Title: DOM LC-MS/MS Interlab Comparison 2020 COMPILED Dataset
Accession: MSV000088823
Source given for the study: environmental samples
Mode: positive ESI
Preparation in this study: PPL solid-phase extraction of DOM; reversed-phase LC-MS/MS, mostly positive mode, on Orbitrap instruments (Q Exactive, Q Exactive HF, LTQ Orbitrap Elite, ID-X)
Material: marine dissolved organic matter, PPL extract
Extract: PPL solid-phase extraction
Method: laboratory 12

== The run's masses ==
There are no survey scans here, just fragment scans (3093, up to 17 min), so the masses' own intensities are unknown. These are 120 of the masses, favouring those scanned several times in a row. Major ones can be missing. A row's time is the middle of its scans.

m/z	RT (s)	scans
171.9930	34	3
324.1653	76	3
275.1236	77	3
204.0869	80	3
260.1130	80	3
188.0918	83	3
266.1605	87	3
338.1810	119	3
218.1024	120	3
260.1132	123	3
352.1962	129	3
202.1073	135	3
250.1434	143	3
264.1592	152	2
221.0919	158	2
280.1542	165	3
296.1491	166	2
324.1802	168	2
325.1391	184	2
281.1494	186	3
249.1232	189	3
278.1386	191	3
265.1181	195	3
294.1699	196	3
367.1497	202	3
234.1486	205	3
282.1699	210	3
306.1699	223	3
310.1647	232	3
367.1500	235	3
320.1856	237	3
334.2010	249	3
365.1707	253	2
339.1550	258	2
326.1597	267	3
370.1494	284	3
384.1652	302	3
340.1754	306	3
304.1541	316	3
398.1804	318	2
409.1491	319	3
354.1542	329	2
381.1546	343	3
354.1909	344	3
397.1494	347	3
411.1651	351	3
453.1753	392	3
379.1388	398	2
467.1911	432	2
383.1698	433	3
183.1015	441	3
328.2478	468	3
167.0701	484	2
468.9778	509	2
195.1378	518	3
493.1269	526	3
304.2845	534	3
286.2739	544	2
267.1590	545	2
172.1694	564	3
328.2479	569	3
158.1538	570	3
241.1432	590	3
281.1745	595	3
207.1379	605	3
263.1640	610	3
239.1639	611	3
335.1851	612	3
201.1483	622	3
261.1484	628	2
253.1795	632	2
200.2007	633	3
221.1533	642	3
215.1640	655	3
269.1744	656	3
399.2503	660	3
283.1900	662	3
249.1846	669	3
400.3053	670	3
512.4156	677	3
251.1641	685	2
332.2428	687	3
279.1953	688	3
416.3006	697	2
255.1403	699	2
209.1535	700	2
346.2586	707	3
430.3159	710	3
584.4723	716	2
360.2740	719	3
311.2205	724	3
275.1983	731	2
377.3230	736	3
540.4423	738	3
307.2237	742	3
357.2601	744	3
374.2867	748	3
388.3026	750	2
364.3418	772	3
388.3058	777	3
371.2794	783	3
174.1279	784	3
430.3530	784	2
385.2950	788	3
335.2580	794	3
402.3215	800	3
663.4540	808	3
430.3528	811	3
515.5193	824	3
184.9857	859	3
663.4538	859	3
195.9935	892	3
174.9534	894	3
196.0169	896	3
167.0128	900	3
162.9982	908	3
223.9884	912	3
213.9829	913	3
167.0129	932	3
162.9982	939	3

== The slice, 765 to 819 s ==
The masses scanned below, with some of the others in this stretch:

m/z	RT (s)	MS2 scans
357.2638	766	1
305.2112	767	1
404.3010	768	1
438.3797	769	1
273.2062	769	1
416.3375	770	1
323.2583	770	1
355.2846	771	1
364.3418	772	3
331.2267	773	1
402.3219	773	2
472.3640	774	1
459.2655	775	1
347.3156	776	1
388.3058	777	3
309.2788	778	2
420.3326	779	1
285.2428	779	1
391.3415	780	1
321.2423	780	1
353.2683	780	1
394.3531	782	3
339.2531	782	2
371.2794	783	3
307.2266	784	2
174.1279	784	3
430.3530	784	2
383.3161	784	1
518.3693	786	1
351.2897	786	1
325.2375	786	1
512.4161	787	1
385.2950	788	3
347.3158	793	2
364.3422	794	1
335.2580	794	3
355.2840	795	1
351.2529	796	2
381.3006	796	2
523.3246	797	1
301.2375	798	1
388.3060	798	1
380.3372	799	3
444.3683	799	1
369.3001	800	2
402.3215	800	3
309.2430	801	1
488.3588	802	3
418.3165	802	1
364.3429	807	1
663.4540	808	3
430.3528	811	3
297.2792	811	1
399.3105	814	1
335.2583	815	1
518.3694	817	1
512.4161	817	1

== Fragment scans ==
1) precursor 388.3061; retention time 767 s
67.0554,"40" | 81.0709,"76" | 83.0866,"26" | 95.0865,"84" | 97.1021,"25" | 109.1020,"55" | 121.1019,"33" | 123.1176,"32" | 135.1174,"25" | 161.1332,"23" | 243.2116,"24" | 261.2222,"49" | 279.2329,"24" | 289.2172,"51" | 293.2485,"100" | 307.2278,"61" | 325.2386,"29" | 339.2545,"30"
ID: Ion C21H42NO5+, likely [M+NH4]+ of C21H38O5; structure open. Estimated probability 0.99.
Peaks:
- 67.0554 = C5H7+
- 81.0709 = C6H9+
- 83.0866 = C6H11+
- 95.0865 = C7H11+
- 97.1021 = C7H13+
- 109.1020 = C8H13+
- 123.1176 = C9H15+
- 135.1174 = C10H15+
- 161.1332 = C12H17+
- 243.2116 = C18H27+
- 261.2222 = C18H29O+
- 279.2329 = C18H31O2+
- 289.2172 = C19H29O2+
- 293.2485 = C19H33O2+
- 307.2278 = C19H31O3+
- 325.2386 = C19H33O4+
- 339.2545 = C20H35O4+

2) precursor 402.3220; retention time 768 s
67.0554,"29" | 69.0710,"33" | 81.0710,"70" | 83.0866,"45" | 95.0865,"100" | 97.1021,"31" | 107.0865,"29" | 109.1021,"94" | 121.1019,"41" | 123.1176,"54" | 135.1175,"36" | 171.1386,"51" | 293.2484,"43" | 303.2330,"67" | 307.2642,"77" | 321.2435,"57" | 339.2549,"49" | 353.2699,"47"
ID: Ion C22H44NO5+, likely [M+NH4]+ of C22H40O5; structure open. Estimated probability 0.98.
Peaks:
- 67.0554 = C5H7+
- 69.0710 = C5H9+
- 81.0710 = C6H9+
- 83.0866 = C6H11+
- 95.0865 = C7H11+
- 97.1021 = C7H13+
- 107.0865 = C8H11+
- 109.1021 = C8H13+
- 123.1176 = C9H15+
- 135.1175 = C10H15+
- 171.1386 = C10H19O2+
- 293.2484 = C19H33O2+
- 303.2330 = C20H31O2+
- 307.2642 = C20H35O2+
- 321.2435 = C20H33O3+
- 339.2549 = C20H35O4+
- 353.2699 = C21H37O4+

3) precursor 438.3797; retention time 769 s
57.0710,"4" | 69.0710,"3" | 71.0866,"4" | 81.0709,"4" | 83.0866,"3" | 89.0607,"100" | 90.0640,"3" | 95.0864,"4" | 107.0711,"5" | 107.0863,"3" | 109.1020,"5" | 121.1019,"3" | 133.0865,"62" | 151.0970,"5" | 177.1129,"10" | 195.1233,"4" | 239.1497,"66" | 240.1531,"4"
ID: Ion C23H52NO6+, likely [M+NH4]+ of C23H48O6; structure open. Estimated probability 0.96. Class: Organooxygen compounds.
Possible structures for C23H48O6 [M+NH4]+ (probability):
- 2-[2-[2-[2-(2-tridecoxyethoxy)ethoxy]ethoxy]ethoxy]ethanol, CCCCCCCCCCCCCOCCOCCOCCOCCOCCO, p=0.22
- CCCCCCCCCCCC(C)OCCOCCOCCOCCOCCO (in silico), p=0.05
- something else, p=0.73
Peaks:
- 57.0710 = C4H9+
- 71.0866 = C5H11+
- 81.0709 = C6H9+
- 95.0864 = C7H11+
- 107.0711 = C4H11O3+
- 109.1020 = C8H13+
- 151.0970 = C6H15O4+
- 195.1233 = C8H19O5+
- 239.1497 = C10H23O6+

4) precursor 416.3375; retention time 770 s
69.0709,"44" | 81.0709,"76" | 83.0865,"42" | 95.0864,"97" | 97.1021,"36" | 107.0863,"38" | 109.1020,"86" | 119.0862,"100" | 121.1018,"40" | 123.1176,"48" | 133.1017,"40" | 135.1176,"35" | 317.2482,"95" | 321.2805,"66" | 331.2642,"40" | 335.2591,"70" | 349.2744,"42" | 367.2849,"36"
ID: Ion C23H46NO5+, likely [M+NH4]+ of C23H42O5; structure open. Estimated probability 0.96.
Peaks:
- 69.0709 = C5H9+
- 81.0709 = C6H9+
- 83.0865 = C6H11+
- 95.0864 = C7H11+
- 97.1021 = C7H13+
- 107.0863 = C8H11+
- 109.1020 = C8H13+
- 119.0862 = C9H11+
- 123.1176 = C9H15+
- 135.1176 = C10H15+
- 317.2482 = C21H33O2+
- 321.2805 = C21H37O2+
- 331.2642 = C22H35O2+
- 335.2591 = C21H35O3+
- 349.2744 = C22H37O3+
- 367.2849 = C22H39O4+

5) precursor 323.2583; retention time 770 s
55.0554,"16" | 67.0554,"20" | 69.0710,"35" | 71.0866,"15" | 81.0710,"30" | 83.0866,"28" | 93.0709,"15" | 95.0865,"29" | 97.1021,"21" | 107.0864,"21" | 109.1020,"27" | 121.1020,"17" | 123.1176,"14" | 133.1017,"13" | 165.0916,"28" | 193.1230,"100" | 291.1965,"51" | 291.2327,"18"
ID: The ion is C20H35O3+. Estimated probability 1.00.
Peaks:
- 55.0554 = C4H7+
- 67.0554 = C5H7+
- 69.0710 = C5H9+
- 71.0866 = C5H11+
- 81.0710 = C6H9+
- 83.0866 = C6H11+
- 93.0709 = C7H9+
- 95.0865 = C7H11+
- 97.1021 = C7H13+
- 107.0864 = C8H11+
- 109.1020 = C8H13+
- 123.1176 = C9H15+
- 165.0916 = C10H13O2+
- 193.1230 = C12H17O2+
- 291.2327 = C19H31O2+ (CH4O lost)

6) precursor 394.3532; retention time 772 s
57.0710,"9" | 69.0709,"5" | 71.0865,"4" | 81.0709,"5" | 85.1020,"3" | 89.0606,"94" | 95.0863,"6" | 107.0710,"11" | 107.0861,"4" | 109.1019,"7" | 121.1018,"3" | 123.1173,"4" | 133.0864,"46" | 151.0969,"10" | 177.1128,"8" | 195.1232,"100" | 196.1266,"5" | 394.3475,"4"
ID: Ion C21H48NO5+, likely [M+NH4]+ of C21H44O5; structure open. Estimated probability 0.96. Class: Organooxygen compounds.
Possible structures for C21H44O5 [M+NH4]+ (probability):
- 2-[2-[2-(2-tridecoxyethoxy)ethoxy]ethoxy]ethanol, CCCCCCCCCCCCCOCCOCCOCCOCCO, p=0.13
- 2-[2-[2-(2-tridecan-7-yloxyethoxy)ethoxy]ethoxy]ethanol, CCCCCCC(CCCCCC)OCCOCCOCCOCCO, p=0.06
- CCCCCCCCCCCC(C)OCCOCCOCCOCCO (in silico), p=0.04
- something else, p=0.77
Peaks:
- 57.0710 = C4H9+
- 69.0709 = C5H9+
- 71.0865 = C5H11+
- 81.0709 = C6H9+
- 95.0863 = C7H11+
- 107.0710 = C4H11O3+
- 109.1019 = C8H13+
- 151.0969 = C6H15O4+
- 195.1232 = C8H19O5+

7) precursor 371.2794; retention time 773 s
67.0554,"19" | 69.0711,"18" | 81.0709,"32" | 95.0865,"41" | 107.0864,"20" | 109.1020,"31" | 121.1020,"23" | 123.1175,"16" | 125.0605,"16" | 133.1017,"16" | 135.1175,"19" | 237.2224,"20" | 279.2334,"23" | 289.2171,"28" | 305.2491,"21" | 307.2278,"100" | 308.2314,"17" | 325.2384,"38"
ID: Tentative composition C21H39O5+. Estimated probability 0.80.
Peaks:
- 67.0554 = C5H7+
- 69.0711 = C5H9+
- 81.0709 = C6H9+
- 95.0865 = C7H11+
- 107.0864 = C8H11+
- 109.1020 = C8H13+
- 123.1175 = C9H15+
- 125.0605 = C7H9O2+
- 135.1175 = C10H15+
- 237.2224 = C16H29O+
- 279.2334 = C18H31O2+ (C3H8O3 lost)
- 289.2171 = C19H29O2+
- 305.2491 = C20H33O2+
- 307.2278 = C19H31O3+
- 325.2384 = C19H33O4+ (C2H6O lost)

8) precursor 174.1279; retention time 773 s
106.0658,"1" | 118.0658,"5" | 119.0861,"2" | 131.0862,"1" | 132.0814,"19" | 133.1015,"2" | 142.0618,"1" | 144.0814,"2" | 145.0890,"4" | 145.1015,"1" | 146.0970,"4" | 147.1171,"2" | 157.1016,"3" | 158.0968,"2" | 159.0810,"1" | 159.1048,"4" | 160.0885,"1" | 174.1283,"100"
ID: Tentative: 2,2,4-Trimethyl-1,2-dihydroquinoline (C12H15N, [M+H]+), CC1=CC(C)(C)Nc2ccccc21, or a close isomer. Class: Organoheterocyclic compounds > Quinolines and derivatives.
Peaks:
- 106.0658 = C7H8N+ (C5H8 lost)
- 118.0658 = C8H8N+ (C4H8 lost)
- 132.0814 = C9H10N+ (C3H6 lost)
- 144.0814 = C10H10N+ (C2H6 lost)
- 146.0970 = C10H12N+ (C2H4 lost)
- 157.1016 = C12H13+ (NH3 lost)
- 158.0968 = C11H12N+ (CH4 lost)
- 159.1048 = C11H13N+•
- 174.1283 = precursor

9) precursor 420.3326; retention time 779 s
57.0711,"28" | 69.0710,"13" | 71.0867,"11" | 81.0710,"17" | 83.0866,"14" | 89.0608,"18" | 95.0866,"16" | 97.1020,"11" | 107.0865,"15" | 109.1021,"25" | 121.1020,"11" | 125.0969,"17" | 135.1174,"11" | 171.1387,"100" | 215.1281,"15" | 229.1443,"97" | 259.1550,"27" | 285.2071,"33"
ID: Ion C22H46NO6+, likely [M+NH4]+ of C22H42O6; structure open. Estimated probability 0.78.
Peaks:
- 57.0711 = C4H9+
- 69.0710 = C5H9+
- 71.0867 = C5H11+
- 81.0710 = C6H9+
- 83.0866 = C6H11+
- 95.0866 = C7H11+
- 97.1020 = C7H13+
- 107.0865 = C8H11+
- 109.1021 = C8H13+
- 125.0969 = C8H13O+
- 135.1174 = C10H15+
- 171.1387 = C10H19O2+
- 215.1281 = C11H19O4+
- 229.1443 = C12H21O4+

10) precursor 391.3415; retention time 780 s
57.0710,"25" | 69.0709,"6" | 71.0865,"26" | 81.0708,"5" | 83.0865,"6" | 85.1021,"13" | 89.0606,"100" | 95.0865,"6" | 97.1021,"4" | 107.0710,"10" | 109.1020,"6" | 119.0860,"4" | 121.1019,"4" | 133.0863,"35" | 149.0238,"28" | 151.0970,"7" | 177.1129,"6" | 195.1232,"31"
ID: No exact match. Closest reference: 3,6,9,12-Tetraoxatetracosan-1-ol, CCCCCCCCCCCCOCCOCCOCCOCCO ([M+H]+ 363.3105), shifted by +28.0313 (+C2H4). So [M+H]+ of C22H46O5. The formula is firmer than the structure.
Peaks:
- 57.0710 = C4H9+
- 69.0709 = C5H9+
- 71.0865 = C5H11+
- 83.0865 = C6H11+
- 85.1021 = C6H13+
- 97.1021 = C7H13+
- 107.0710 = C4H11O3+
- 151.0970 = C6H15O4+
- 195.1232 = C8H19O5+

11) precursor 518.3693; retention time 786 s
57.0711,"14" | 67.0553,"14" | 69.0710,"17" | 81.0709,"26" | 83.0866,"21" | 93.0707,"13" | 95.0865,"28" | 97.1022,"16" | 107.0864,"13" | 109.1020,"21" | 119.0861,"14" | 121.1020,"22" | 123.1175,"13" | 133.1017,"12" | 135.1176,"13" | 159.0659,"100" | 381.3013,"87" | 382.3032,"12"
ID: Tentative formulas, best first: C27H52NO8+ 0.59. Assuming C27H52NO8+: fragment formulas: 381.3013 C23H41O4+, 159.0659 C7H11O4+, 135.1176 C10H15+, 123.1175 C9H15+, 119.0861 C9H11+, 109.1020 C8H13+, 107.0864 C8H11+, 97.1022 C7H13+, 95.0865 C7H11+, 93.0707 C7H9+, 83.0866 C6H11+, 81.0709 C6H9+, 69.0710 C5H9+, 67.0553 C5H7+, 57.0711 C4H9+. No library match. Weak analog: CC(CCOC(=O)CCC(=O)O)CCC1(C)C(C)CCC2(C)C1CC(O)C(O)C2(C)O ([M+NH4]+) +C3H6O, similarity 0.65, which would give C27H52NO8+.

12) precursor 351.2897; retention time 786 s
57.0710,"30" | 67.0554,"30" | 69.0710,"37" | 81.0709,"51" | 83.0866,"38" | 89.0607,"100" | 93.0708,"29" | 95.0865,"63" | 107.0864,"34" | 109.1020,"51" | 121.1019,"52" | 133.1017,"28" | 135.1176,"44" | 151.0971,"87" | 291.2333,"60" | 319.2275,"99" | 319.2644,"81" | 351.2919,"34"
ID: Tentative composition C22H39O3+. Estimated probability 0.83.
Peaks:
- 57.0710 = C4H9+
- 67.0554 = C5H7+
- 69.0710 = C5H9+
- 81.0709 = C6H9+
- 83.0866 = C6H11+
- 93.0708 = C7H9+
- 95.0865 = C7H11+
- 107.0864 = C8H11+
- 109.1020 = C8H13+
- 135.1176 = C10H15+
- 291.2333 = C19H31O2+ (C3H8O lost)
- 319.2644 = C21H35O2+ (CH4O lost)
- 351.2919 = precursor

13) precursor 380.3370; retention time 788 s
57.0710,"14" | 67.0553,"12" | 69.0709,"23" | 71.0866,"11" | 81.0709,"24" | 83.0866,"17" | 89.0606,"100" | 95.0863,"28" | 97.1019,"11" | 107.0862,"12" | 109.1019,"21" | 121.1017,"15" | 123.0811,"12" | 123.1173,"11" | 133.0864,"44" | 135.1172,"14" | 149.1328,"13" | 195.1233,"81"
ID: [M+NH4]+ of C20H42O5; probably 3,6,9,12-Tetraoxatetracosan-1-ol, CCCCCCCCCCCCOCCOCCOCCOCCO or a near isomer. Estimated probability 0.82. Class: Organooxygen compounds.
Possible structures for C20H42O5 [M+NH4]+ (probability):
- 3,6,9,12-Tetraoxatetracosan-1-ol, CCCCCCCCCCCCOCCOCCOCCOCCO, p=0.43
- something else, p=0.57
Peaks:
- 57.0710 = C4H9+
- 67.0553 = C5H7+
- 69.0709 = C5H9+
- 71.0866 = C5H11+
- 81.0709 = C6H9+
- 83.0866 = C6H11+
- 95.0863 = C7H11+
- 97.1019 = C7H13+
- 107.0862 = C8H11+
- 109.1019 = C8H13+
- 123.1173 = C9H15+
- 135.1172 = C10H15+
- 149.1328 = C11H17+
- 195.1233 = C8H19O5+

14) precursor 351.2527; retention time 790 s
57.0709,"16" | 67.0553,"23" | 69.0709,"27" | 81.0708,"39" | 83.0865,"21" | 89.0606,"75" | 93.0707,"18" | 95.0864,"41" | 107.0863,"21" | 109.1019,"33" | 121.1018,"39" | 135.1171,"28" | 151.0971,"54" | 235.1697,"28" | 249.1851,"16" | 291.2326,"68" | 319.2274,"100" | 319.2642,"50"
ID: Ion C21H35O4+, likely [M+H]+ of C21H34O4; structure open. A better scan would help confirm this. Estimated probability 0.73.
Peaks:
- 57.0709 = C4H9+
- 67.0553 = C5H7+
- 69.0709 = C5H9+
- 81.0708 = C6H9+
- 83.0865 = C6H11+
- 93.0707 = C7H9+
- 95.0864 = C7H11+
- 107.0863 = C8H11+
- 109.1019 = C8H13+
- 135.1171 = C10H15+
- 151.0971 = C6H15O4+
- 235.1697 = C15H23O2+
- 249.1851 = C16H25O2+
- 291.2326 = C19H31O2+ (C2H4O2 lost)
- 319.2274 = C20H31O3+ (CH4O lost)

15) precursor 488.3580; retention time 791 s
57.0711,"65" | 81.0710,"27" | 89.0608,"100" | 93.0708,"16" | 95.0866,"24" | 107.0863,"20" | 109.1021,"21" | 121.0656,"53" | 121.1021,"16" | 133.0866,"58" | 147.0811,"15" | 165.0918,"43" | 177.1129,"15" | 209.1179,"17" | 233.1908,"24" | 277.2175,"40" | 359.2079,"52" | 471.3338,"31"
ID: [M+NH4]+ of C26H46O7; a weak lead is CC(C)(C)CC(C)(C)c1ccc(OCCOCCOCCOCCOCCOCCO)cc1 or something close to it. Estimated probability 0.52.
Possible structures for C26H46O7 [M+NH4]+ (probability):
- CC(C)(C)CC(C)(C)c1ccc(OCCOCCOCCOCCOCCOCCO)cc1, p=0.41
- something else, p=0.59
Peaks:
- 57.0711 = C4H9+
- 81.0710 = C6H9+
- 93.0708 = C7H9+
- 95.0866 = C7H11+
- 107.0863 = C8H11+
- 109.1021 = C8H13+
- 121.0656 = C8H9O+
- 147.0811 = C10H11O+
- 165.0918 = C10H13O2+
- 209.1179 = C12H17O3+
- 233.1908 = C16H25O+
- 359.2079 = C18H31O7+
- 471.3338 = C26H47O7+ (NH3 lost)

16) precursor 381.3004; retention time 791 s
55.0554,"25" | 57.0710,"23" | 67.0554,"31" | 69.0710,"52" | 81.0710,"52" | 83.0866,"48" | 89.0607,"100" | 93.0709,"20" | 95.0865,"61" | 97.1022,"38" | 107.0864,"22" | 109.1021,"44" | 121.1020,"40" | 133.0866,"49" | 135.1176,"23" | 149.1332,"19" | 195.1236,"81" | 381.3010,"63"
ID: By mass alone: 149.1332 C11H17+, 135.1176 C10H15+, 109.1021 C8H13+, 107.0864 C8H11+, 97.1022 C7H13+, 95.0865 C7H11+, 93.0709 C7H9+, 89.0607 C4H9O2+. Possible markers: 89.0607 (polyethylene glycol unit). Formula: undetermined. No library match.

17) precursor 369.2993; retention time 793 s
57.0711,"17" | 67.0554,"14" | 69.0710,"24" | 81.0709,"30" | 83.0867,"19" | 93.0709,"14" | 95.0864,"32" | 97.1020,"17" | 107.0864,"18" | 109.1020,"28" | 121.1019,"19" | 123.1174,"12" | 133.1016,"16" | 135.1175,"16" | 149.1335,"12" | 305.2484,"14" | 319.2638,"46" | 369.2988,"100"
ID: Tentative formulas, best first: C22H41O4+ 0.70. Top candidate: [M+H]+ of C22H40O4. Assuming C22H41O4+: peaks explained: 319.2638 C21H35O2+, 305.2484 C20H33O2+, 149.1335 C11H17+, 135.1175 C10H15+, 123.1174 C9H15+, 109.1020 C8H13+, 107.0864 C8H11+, 97.1020 C7H13+, 95.0864 C7H11+, 93.0709 C7H9+, 83.0867 C6H11+, 81.0709 C6H9+, 69.0710 C5H9+, 67.0554 C5H7+, 57.0711 C4H9+. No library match.

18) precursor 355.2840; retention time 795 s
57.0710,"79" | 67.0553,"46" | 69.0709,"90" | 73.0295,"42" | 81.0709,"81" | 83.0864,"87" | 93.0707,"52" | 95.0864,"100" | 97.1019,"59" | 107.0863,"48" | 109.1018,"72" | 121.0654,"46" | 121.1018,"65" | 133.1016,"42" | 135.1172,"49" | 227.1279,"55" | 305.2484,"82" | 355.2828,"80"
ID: By mass alone: 135.1172 C10H15+, 121.0654 C8H9O+, 109.1018 C8H13+, 107.0863 C8H11+, 97.1019 C7H13+, 95.0864 C7H11+, 93.0707 C7H9+, 83.0864 C6H11+, 81.0709 C6H9+. Formula: undetermined. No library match.

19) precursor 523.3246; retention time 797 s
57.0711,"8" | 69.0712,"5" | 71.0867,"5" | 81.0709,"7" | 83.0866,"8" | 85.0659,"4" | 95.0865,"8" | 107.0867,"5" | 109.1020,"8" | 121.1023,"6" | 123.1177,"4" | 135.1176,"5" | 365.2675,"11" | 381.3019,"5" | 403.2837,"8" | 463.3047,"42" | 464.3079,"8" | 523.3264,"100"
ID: Losses from the precursor: C2H4O2 to 463.3047. By mass alone: 135.1176 C10H15+, 123.1177 C9H15+, 109.1020 C8H13+, 95.0865 C7H11+, 83.0866 C6H11+, 81.0709 C6H9+. Formula: undetermined. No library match.

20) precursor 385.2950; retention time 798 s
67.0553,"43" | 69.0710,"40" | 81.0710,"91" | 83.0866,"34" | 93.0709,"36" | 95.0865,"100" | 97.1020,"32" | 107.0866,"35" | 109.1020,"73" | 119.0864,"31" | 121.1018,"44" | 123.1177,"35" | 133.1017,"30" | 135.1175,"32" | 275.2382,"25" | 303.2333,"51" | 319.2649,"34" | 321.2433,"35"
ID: Ion C22H41O5+, likely [M+H]+ of C22H40O5; structure open. Estimated probability 0.80.
Peaks:
- 67.0553 = C5H7+
- 69.0710 = C5H9+
- 81.0710 = C6H9+
- 83.0866 = C6H11+
- 93.0709 = C7H9+
- 95.0865 = C7H11+
- 97.1020 = C7H13+
- 107.0866 = C8H11+
- 109.1020 = C8H13+
- 119.0864 = C9H11+
- 123.1177 = C9H15+
- 135.1175 = C10H15+
- 275.2382 = C19H31O+
- 303.2333 = C20H31O2+
- 319.2649 = C21H35O2+
- 321.2433 = C20H33O3+

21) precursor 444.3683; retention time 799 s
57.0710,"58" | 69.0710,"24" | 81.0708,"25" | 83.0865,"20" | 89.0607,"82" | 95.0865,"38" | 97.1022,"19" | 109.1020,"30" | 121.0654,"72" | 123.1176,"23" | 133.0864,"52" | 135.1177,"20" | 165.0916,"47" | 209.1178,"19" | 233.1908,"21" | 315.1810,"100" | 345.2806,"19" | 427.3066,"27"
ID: Ion C25H50NO5+, likely [M+NH4]+ of C25H46O5; structure open. Estimated probability 0.86.
Peaks:
- 57.0710 = C4H9+
- 69.0710 = C5H9+
- 81.0708 = C6H9+
- 83.0865 = C6H11+
- 95.0865 = C7H11+
- 97.1022 = C7H13+
- 109.1020 = C8H13+
- 121.0654 = C8H9O+
- 123.1176 = C9H15+
- 135.1177 = C10H15+
- 165.0916 = C10H13O2+
- 209.1178 = C12H17O3+
- 233.1908 = C16H25O+
- 345.2806 = C23H37O2+

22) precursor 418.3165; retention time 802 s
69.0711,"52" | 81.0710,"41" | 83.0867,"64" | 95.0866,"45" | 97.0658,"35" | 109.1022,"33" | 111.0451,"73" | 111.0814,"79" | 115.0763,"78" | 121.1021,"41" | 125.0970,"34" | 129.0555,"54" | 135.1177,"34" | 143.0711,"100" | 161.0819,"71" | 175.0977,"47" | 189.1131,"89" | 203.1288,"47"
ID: Ion C22H44NO6+, likely [M+NH4]+ of C22H40O6; structure open. Estimated probability 0.82. Class: Fatty Acyls.
Peaks:
- 69.0711 = C5H9+
- 81.0710 = C6H9+
- 83.0867 = C6H11+
- 95.0866 = C7H11+
- 97.0658 = C6H9O+
- 109.1022 = C8H13+
- 111.0451 = C6H7O2+
- 111.0814 = C7H11O+
- 115.0763 = C6H11O2+
- 125.0970 = C8H13O+
- 129.0555 = C6H9O3+
- 135.1177 = C10H15+
- 143.0711 = C7H11O3+
- 161.0819 = C7H13O4+
- 175.0977 = C8H15O4+
- 189.1131 = C9H17O4+
- 203.1288 = C10H19O4+

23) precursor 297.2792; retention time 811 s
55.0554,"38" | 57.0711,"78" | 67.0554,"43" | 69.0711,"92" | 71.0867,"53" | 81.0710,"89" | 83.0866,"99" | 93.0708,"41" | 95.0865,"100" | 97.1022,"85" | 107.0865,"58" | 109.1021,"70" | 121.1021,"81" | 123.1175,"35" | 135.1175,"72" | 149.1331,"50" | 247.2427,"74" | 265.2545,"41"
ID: A weak lead: FA 18:1 methyl ester, C19H36O2, [M+H]+. Estimated probability 0.64.
Peaks:
- 55.0554 = C4H7+
- 57.0711 = C4H9+
- 67.0554 = C5H7+
- 69.0711 = C5H9+
- 71.0867 = C5H11+
- 81.0710 = C6H9+
- 83.0866 = C6H11+
- 93.0708 = C7H9+
- 95.0865 = C7H11+
- 97.1022 = C7H13+
- 107.0865 = C8H11+
- 109.1021 = C8H13+
- 123.1175 = C9H15+
- 135.1175 = C10H15+
- 149.1331 = C11H17+
- 247.2427 = C18H31+
- 265.2545 = C18H33O+ (CH4O lost)

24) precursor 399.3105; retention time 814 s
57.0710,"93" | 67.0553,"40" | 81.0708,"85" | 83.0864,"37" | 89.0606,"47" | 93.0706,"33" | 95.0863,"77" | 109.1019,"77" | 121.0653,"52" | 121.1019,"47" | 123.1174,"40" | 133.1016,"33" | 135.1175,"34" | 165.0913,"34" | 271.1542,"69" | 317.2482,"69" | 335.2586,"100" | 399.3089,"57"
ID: By mass alone: 135.1175 C10H15+, 123.1174 C9H15+, 121.0653 C8H9O+, 109.1019 C8H13+, 95.0863 C7H11+, 93.0706 C7H9+, 89.0606 C4H9O2+, 83.0864 C6H11+, 81.0708 C6H9+. Possible markers: 89.0606 (polyethylene glycol unit). Formula: undetermined. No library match.

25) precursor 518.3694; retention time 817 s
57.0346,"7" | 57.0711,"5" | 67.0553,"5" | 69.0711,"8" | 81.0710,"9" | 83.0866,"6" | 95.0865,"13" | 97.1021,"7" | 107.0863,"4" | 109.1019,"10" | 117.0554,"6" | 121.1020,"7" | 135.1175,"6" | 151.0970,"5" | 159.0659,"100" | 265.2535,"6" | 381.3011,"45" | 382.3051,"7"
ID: Ion C27H52NO8+, likely [M+NH4]+ of C27H48O8; structure open. Estimated probability 0.95.
Possible structures for C27H48O8 [M+NH4]+ (probability):
- 2,3-diacetyloxypropyl 12-acetyloxyoctadecanoate, CCCCCCC(CCCCCCCCCCC(=O)OCC(COC(C)=O)OC(C)=O)OC(C)=O, p=0.45
- 1,3-diacetyloxypropan-2-yl 12-acetyloxyoctadecanoate, CCCCCCC(CCCCCCCCCCC(=O)OC(COC(C)=O)COC(C)=O)OC(C)=O, p=0.07
- CCCCCCCC(CCCCCCCCCC(=O)OCC(COC(C)=O)OC(C)=O)OC(C)=O, p=0.06
- 2,3-diacetyloxypropyl 9-acetyloxyoctadecanoate, CCCCCCCCCC(CCCCCCCC(=O)OCC(COC(C)=O)OC(C)=O)OC(C)=O, p=0.04
- 1,3-diacetyloxypropan-2-yl 10-acetyloxyoctadecanoate, CCCCCCCCC(CCCCCCCCC(=O)OC(COC(C)=O)COC(C)=O)OC(C)=O, p=0.03
- something else, p=0.35
Peaks:
- 57.0346 = C3H5O+
- 57.0711 = C4H9+
- 67.0553 = C5H7+
- 69.0711 = C5H9+
- 81.0710 = C6H9+
- 83.0866 = C6H11+
- 95.0865 = C7H11+
- 97.1021 = C7H13+
- 107.0863 = C8H11+
- 109.1019 = C8H13+
- 117.0554 = C5H9O3+
- 135.1175 = C10H15+
- 151.0970 = C6H15O4+
- 159.0659 = C7H11O4+
- 265.2535 = C18H33O+
- 381.3011 = C23H41O4+

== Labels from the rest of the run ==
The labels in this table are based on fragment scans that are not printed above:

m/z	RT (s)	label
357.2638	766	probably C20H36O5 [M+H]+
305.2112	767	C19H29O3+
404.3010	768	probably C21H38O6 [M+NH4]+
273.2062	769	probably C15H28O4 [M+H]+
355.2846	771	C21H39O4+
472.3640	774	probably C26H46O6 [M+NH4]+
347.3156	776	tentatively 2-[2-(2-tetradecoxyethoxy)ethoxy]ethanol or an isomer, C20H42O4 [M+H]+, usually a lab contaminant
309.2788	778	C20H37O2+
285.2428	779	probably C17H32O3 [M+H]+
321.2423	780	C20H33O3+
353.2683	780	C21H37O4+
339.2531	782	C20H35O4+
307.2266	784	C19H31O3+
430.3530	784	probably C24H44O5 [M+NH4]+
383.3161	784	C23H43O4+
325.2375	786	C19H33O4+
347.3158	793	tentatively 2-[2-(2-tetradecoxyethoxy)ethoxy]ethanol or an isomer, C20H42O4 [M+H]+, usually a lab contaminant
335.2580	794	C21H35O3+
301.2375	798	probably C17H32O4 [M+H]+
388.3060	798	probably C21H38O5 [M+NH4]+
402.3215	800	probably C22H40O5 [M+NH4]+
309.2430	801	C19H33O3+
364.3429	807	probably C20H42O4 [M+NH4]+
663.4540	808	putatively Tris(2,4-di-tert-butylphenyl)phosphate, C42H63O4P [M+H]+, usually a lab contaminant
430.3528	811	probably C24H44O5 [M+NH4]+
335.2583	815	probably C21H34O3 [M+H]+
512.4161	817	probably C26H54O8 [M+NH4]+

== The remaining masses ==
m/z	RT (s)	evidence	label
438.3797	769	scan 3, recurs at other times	probably C23H48O6 [M+NH4]+ (perhaps background, or a peak's tail)
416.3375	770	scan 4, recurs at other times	probably C23H42O5 [M+NH4]+ (perhaps background, or a peak's tail)
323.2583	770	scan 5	C20H35O3+
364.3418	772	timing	probably [M+NH4]+ of the molecule that gives 347.3156 (tentatively 2-[2-(2-tetradecoxyethoxy)ethoxy]ethanol or an isomer), usually a lab contaminant
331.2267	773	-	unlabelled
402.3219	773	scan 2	probably C22H40O5 [M+NH4]+
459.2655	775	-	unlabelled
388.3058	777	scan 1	probably C21H38O5 [M+NH4]+
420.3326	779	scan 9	probably C22H42O6 [M+NH4]+
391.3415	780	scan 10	probably C22H46O5 [M+H]+
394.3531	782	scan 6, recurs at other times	probably C21H44O5 [M+NH4]+ (perhaps background, or a peak's tail)
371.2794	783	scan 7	tentatively C21H39O5+
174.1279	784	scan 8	tentatively 2,2,4-Trimethyl-1,2-dihydroquinoline or an isomer, C12H15N [M+H]+, usually a lab contaminant
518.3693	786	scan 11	unlabelled
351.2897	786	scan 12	tentatively C22H39O3+
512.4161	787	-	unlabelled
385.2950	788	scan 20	probably C22H40O5 [M+H]+
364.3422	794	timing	probably [M+NH4]+ of the molecule that gives 347.3158 (tentatively 2-[2-(2-tetradecoxyethoxy)ethoxy]ethanol or an isomer), usually a lab contaminant
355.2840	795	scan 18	unlabelled
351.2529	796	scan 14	probably C21H34O4 [M+H]+
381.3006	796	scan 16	unlabelled
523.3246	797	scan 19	unlabelled
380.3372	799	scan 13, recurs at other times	likely 3,6,9,12-Tetraoxatetracosan-1-ol or an isomer, C20H42O5 [M+NH4]+, usually a lab contaminant (perhaps background, or a peak's tail)
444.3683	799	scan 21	probably C25H46O5 [M+NH4]+
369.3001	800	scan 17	unlabelled
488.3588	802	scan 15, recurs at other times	tentatively CC(C)(C)CC(C)(C)c1ccc(OCCOCCOCCOCCOCCOCCO)cc1 or an isomer, C26H46O7 [M+NH4]+, usually a lab contaminant (perhaps background, or a peak's tail)
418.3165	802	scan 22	probably C22H40O6 [M+NH4]+
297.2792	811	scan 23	tentatively FA 18:1 methyl ester, C19H36O2 [M+H]+
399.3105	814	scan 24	unlabelled
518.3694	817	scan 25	probably C27H48O8 [M+NH4]+

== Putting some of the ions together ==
- At 776 s, 2 masses probably come from one molecule, tentatively 2-[2-(2-tetradecoxyethoxy)ethoxy]ethanol or an isomer (C20H42O4), usually a lab contaminant: 347.3156 [M+H]+ and 364.3418 [M+NH4]+.
- At 793 s, 2 masses probably come from one molecule, tentatively 2-[2-(2-tetradecoxyethoxy)ethoxy]ethanol or an isomer (C20H42O4), usually a lab contaminant: 347.3158 [M+H]+ and 364.3422 [M+NH4]+.